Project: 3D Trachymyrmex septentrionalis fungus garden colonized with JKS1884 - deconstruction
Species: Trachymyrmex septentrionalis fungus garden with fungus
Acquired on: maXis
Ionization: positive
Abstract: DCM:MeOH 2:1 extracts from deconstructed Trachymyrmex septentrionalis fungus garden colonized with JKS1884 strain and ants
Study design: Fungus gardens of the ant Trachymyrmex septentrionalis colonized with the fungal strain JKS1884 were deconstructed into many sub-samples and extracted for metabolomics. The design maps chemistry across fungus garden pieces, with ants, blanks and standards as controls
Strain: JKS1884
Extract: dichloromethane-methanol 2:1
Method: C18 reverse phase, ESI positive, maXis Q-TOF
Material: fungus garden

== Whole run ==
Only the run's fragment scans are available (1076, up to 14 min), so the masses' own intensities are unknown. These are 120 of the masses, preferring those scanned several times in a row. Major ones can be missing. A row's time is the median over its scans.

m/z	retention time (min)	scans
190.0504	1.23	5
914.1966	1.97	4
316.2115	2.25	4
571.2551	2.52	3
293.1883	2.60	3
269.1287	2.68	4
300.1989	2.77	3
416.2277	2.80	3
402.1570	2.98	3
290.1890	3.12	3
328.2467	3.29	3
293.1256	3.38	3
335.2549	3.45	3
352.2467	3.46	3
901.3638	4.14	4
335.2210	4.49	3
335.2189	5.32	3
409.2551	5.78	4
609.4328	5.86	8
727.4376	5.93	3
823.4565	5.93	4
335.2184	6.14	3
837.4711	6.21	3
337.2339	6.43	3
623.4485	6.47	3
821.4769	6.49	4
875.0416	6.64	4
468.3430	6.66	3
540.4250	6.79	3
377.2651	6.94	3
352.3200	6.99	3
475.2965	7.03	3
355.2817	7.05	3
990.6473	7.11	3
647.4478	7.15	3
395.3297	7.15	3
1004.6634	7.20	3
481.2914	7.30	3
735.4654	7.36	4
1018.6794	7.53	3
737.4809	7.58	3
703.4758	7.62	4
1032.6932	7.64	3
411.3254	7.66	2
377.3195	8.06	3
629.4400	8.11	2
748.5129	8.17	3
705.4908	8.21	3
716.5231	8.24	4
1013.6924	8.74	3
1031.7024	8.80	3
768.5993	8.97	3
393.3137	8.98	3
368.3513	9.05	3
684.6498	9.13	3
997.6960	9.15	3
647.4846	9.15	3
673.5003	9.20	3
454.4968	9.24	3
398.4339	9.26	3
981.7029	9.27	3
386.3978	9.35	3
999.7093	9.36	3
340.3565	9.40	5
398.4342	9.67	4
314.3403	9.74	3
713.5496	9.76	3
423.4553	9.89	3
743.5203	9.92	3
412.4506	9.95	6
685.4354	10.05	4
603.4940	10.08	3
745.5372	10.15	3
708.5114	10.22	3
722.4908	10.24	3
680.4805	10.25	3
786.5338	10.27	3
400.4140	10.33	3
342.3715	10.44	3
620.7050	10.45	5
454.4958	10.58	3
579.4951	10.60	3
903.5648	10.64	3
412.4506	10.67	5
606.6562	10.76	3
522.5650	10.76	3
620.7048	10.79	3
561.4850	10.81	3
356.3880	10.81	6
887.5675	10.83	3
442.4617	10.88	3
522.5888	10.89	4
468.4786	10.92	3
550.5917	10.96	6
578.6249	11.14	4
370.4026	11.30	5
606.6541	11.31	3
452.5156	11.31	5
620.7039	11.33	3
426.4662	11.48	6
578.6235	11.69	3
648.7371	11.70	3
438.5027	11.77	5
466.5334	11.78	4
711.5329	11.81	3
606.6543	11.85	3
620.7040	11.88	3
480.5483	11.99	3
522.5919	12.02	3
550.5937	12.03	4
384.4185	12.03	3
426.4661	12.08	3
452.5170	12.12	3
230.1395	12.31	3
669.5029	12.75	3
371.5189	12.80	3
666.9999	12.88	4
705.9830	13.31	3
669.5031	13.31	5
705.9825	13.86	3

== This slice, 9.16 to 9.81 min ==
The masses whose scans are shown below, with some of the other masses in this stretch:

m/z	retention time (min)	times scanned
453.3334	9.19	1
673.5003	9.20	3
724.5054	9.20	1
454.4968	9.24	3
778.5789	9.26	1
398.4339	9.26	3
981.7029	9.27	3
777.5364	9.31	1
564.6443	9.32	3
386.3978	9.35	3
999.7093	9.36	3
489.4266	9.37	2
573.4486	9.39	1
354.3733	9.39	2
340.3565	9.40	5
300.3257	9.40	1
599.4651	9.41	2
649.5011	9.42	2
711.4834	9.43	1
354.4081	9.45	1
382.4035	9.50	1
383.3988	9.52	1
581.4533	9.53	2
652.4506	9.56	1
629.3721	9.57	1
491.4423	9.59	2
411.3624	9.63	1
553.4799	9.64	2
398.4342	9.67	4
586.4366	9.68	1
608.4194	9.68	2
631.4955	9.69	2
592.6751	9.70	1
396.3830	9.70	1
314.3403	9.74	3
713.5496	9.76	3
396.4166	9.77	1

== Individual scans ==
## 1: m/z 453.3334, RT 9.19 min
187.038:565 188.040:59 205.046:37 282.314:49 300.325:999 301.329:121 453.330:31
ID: Best ion formula, uncertain: C28H46NaO3+. This ion alone may not settle the call. Some main peaks are unassigned, so the spectrum may be mixed.

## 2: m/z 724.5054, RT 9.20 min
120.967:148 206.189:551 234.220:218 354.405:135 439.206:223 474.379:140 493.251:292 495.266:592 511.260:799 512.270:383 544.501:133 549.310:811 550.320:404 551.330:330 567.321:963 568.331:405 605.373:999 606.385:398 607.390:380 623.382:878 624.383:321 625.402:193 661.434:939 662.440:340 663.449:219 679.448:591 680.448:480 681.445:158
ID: Losses from the precursor: C2H7N to 679.448.

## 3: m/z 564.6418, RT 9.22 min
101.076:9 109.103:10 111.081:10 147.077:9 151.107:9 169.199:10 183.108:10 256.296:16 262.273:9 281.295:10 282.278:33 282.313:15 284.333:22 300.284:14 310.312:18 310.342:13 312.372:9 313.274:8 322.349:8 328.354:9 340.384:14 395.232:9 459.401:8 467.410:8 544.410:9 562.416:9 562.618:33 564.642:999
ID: Ion formula C39H82N+; adduct and structure open. A better scan would help confirm this.

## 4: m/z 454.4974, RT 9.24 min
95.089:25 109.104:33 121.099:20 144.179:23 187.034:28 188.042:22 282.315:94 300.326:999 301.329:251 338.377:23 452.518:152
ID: Best ion formula, uncertain: C30H64NO+.
Peaks: 282.315: C19H40N+; 300.326: C19H42NO+

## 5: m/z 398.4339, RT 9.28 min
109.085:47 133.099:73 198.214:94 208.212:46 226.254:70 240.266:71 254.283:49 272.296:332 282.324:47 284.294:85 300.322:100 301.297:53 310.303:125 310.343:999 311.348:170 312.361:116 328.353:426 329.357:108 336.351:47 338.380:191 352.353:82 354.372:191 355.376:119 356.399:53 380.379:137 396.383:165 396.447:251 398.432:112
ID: Best ion formula, uncertain: C26H56NO+. A better scan would help confirm this. Some main peaks are unassigned, so the spectrum may be mixed.

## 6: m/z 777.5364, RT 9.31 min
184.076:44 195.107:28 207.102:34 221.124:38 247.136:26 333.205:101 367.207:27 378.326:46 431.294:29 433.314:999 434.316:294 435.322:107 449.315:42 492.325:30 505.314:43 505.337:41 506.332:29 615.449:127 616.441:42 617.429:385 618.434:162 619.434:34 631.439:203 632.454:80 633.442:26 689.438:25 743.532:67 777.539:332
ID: Tentatively the lipid PS 34:2 (C40H74NO10P, [M+NH4]+).
Peaks: 184.076: C12H10NO+; 333.205: C20H29O4+; 433.314: C23H45O7+; 449.315: C22H46N2O5P+; 777.539: C40H78N2O10P+ (precursor)

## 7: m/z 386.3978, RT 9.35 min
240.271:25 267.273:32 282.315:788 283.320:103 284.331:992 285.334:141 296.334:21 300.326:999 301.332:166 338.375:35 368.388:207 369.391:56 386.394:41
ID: C24H52NO2+; most likely C24H51NO2 as [M+H]+. No structure assigned.
Peaks: 282.315: C19H40N+; 284.331: C19H42N+; 300.326: C19H42NO+ loss of C5H10O; 368.388: C24H50NO+ loss of H2O

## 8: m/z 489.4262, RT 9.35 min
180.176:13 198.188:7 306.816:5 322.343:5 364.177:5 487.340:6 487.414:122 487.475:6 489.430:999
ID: Best ion formula, uncertain: C30H58NaO3+. This ion alone may not settle the call.

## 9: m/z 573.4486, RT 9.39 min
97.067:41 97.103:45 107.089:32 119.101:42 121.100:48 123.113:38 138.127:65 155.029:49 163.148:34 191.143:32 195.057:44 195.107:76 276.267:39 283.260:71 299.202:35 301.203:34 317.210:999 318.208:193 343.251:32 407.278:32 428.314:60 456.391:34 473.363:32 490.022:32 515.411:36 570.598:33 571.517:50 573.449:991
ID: Best ion formula, uncertain: C36H61O5+.

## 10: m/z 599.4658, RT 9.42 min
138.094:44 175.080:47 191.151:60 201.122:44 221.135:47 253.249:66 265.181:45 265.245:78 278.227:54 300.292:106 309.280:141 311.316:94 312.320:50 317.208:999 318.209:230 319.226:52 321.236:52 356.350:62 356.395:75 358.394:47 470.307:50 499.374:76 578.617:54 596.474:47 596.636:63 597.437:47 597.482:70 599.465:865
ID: Best ion formula, uncertain: C38H63O5+. A better scan would help confirm this.

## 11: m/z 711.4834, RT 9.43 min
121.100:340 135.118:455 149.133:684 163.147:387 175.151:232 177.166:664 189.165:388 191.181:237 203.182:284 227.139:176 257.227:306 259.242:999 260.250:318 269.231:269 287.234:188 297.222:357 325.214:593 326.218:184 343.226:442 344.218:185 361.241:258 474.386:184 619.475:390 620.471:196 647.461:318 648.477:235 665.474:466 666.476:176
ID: Fragments with one fitting formula: 149.133 C11H17+, 135.118 C10H15+.

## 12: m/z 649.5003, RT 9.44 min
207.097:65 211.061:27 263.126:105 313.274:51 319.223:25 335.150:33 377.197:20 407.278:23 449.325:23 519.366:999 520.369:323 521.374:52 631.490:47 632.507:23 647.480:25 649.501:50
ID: Best ion formula, uncertain: C37H70NaO7+. A better scan would help confirm this.
Peaks: 263.126: C13H20NaO4+; 313.274: C19H37O3+; 519.366: C29H52NaO6+; 631.490: C37H68NaO6+ loss of H2O; 649.501: C37H70NaO7+ (precursor)

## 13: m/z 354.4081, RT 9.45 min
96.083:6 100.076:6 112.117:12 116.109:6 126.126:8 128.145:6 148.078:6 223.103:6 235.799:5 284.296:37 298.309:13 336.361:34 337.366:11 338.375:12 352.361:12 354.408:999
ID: Best ion formula, uncertain: C24H52N+. A better scan would help confirm this.

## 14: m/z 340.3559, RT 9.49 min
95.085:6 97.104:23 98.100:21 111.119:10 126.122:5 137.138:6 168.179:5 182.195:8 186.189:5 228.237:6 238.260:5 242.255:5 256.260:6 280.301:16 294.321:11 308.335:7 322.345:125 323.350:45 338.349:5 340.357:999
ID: Ion formula C22H46NO+; adduct and structure open. A better scan would help confirm this.

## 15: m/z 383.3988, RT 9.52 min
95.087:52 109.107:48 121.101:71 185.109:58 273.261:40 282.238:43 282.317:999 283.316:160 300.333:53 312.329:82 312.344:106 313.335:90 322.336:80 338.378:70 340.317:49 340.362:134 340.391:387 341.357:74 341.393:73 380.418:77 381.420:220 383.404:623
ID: Ion formula C24H51N2O+; adduct and structure open. A better scan would help confirm this.

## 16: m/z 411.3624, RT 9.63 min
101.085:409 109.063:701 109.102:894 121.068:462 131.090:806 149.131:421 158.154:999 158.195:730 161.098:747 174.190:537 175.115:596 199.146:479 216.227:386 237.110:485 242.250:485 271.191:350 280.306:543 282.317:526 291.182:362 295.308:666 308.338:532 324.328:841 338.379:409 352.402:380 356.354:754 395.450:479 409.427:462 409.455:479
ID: Ion formula C29H47O+; adduct and structure open. A better scan would help confirm this.

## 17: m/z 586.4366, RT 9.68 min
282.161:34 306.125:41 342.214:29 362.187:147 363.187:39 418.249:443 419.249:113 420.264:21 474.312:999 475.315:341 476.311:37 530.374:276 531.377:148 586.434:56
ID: C36H61NO3P+; most likely C36H60NO3P as [M+H]+. No structure assigned.
Peaks: 306.125: C16H21NO3P+; 362.187: C20H29NO3P+; 418.249: C24H37NO3P+; 474.312: C28H45NO3P+; 530.374: C32H53NO3P+ loss of C4H8; 586.434: C36H61NO3P+ (precursor)
Chance of each structure for C36H60NO3P [M+H]+: CCCCN(CCCC)P(=O)(Oc1ccc(C(C)(C)C)cc1C(C)(C)C)Oc1ccc(C(C)(C)C)cc1C(C)(C)C (in silico) 11%; CC(C)(C)c1cc(C(C)(C)C)c(OP(N)(=O)Oc2c(C(C)(C)C)cc(C(C)(C)C)cc2C(C)(C)C)c(C(C)(C)C)c1 (in silico) 3%; other 86%

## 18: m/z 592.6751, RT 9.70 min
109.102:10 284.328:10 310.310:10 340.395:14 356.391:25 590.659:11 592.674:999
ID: Best ion formula, uncertain: C41H86N+.

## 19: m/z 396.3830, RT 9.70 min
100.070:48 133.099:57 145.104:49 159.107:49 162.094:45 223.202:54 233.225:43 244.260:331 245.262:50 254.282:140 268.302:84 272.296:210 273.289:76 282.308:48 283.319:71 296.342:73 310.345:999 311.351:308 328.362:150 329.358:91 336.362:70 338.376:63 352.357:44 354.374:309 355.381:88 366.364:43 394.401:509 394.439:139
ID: Best ion formula, uncertain: C25H50NO2+. A better scan would help confirm this.

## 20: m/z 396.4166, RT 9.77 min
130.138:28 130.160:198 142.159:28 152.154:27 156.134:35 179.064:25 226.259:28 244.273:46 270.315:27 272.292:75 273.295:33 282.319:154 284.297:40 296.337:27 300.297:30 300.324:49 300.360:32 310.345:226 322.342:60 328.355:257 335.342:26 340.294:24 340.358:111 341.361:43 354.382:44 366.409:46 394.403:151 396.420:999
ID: Losses from the precursor: C5H8 to 328.355. Fragments with one fitting formula: 142.159 C9H20N+, 130.160 C8H20N+.

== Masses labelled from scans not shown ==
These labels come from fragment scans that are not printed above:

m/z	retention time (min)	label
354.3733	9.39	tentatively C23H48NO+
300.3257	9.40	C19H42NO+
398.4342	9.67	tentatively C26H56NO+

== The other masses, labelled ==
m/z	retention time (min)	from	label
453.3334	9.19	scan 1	tentatively C28H46NaO3+ (the spectrum may be mixed)
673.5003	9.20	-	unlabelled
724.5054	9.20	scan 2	unlabelled
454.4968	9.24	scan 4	tentatively C30H64NO+
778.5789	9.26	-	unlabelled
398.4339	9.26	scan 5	tentatively C26H56NO+ (the spectrum may be mixed)
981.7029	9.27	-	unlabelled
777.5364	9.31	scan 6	tentatively PS 34:2, C40H74NO10P [M+NH4]+
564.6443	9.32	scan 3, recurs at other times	probably C39H82N+ (perhaps background, or a peak's tail)
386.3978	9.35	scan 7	probably C24H51NO2 [M+H]+
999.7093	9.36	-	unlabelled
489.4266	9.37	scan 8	tentatively C30H58NaO3+
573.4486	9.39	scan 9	tentatively C36H61O5+
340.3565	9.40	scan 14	probably C22H46NO+
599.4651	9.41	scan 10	tentatively C38H63O5+
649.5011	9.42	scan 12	tentatively C37H70NaO7+
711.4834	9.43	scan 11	unlabelled
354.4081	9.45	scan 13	tentatively C24H52N+
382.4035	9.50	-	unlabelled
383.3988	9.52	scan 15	probably C24H51N2O+
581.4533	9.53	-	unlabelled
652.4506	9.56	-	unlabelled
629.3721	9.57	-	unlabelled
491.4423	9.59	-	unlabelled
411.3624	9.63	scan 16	probably C29H47O+
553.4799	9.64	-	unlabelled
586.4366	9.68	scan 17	probably C36H60NO3P [M+H]+
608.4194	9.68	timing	probably [M+Na]+ of the molecule that gives 586.4366 (C36H60NO3P)
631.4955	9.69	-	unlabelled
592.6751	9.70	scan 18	tentatively C41H86N+
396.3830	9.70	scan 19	tentatively C25H50NO2+
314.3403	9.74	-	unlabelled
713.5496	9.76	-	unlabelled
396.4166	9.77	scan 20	unlabelled

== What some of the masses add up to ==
- At 9.68 min, 2 masses probably come from one molecule, C36H60NO3P: 586.4366 [M+H]+ and 608.4194 [M+Na]+.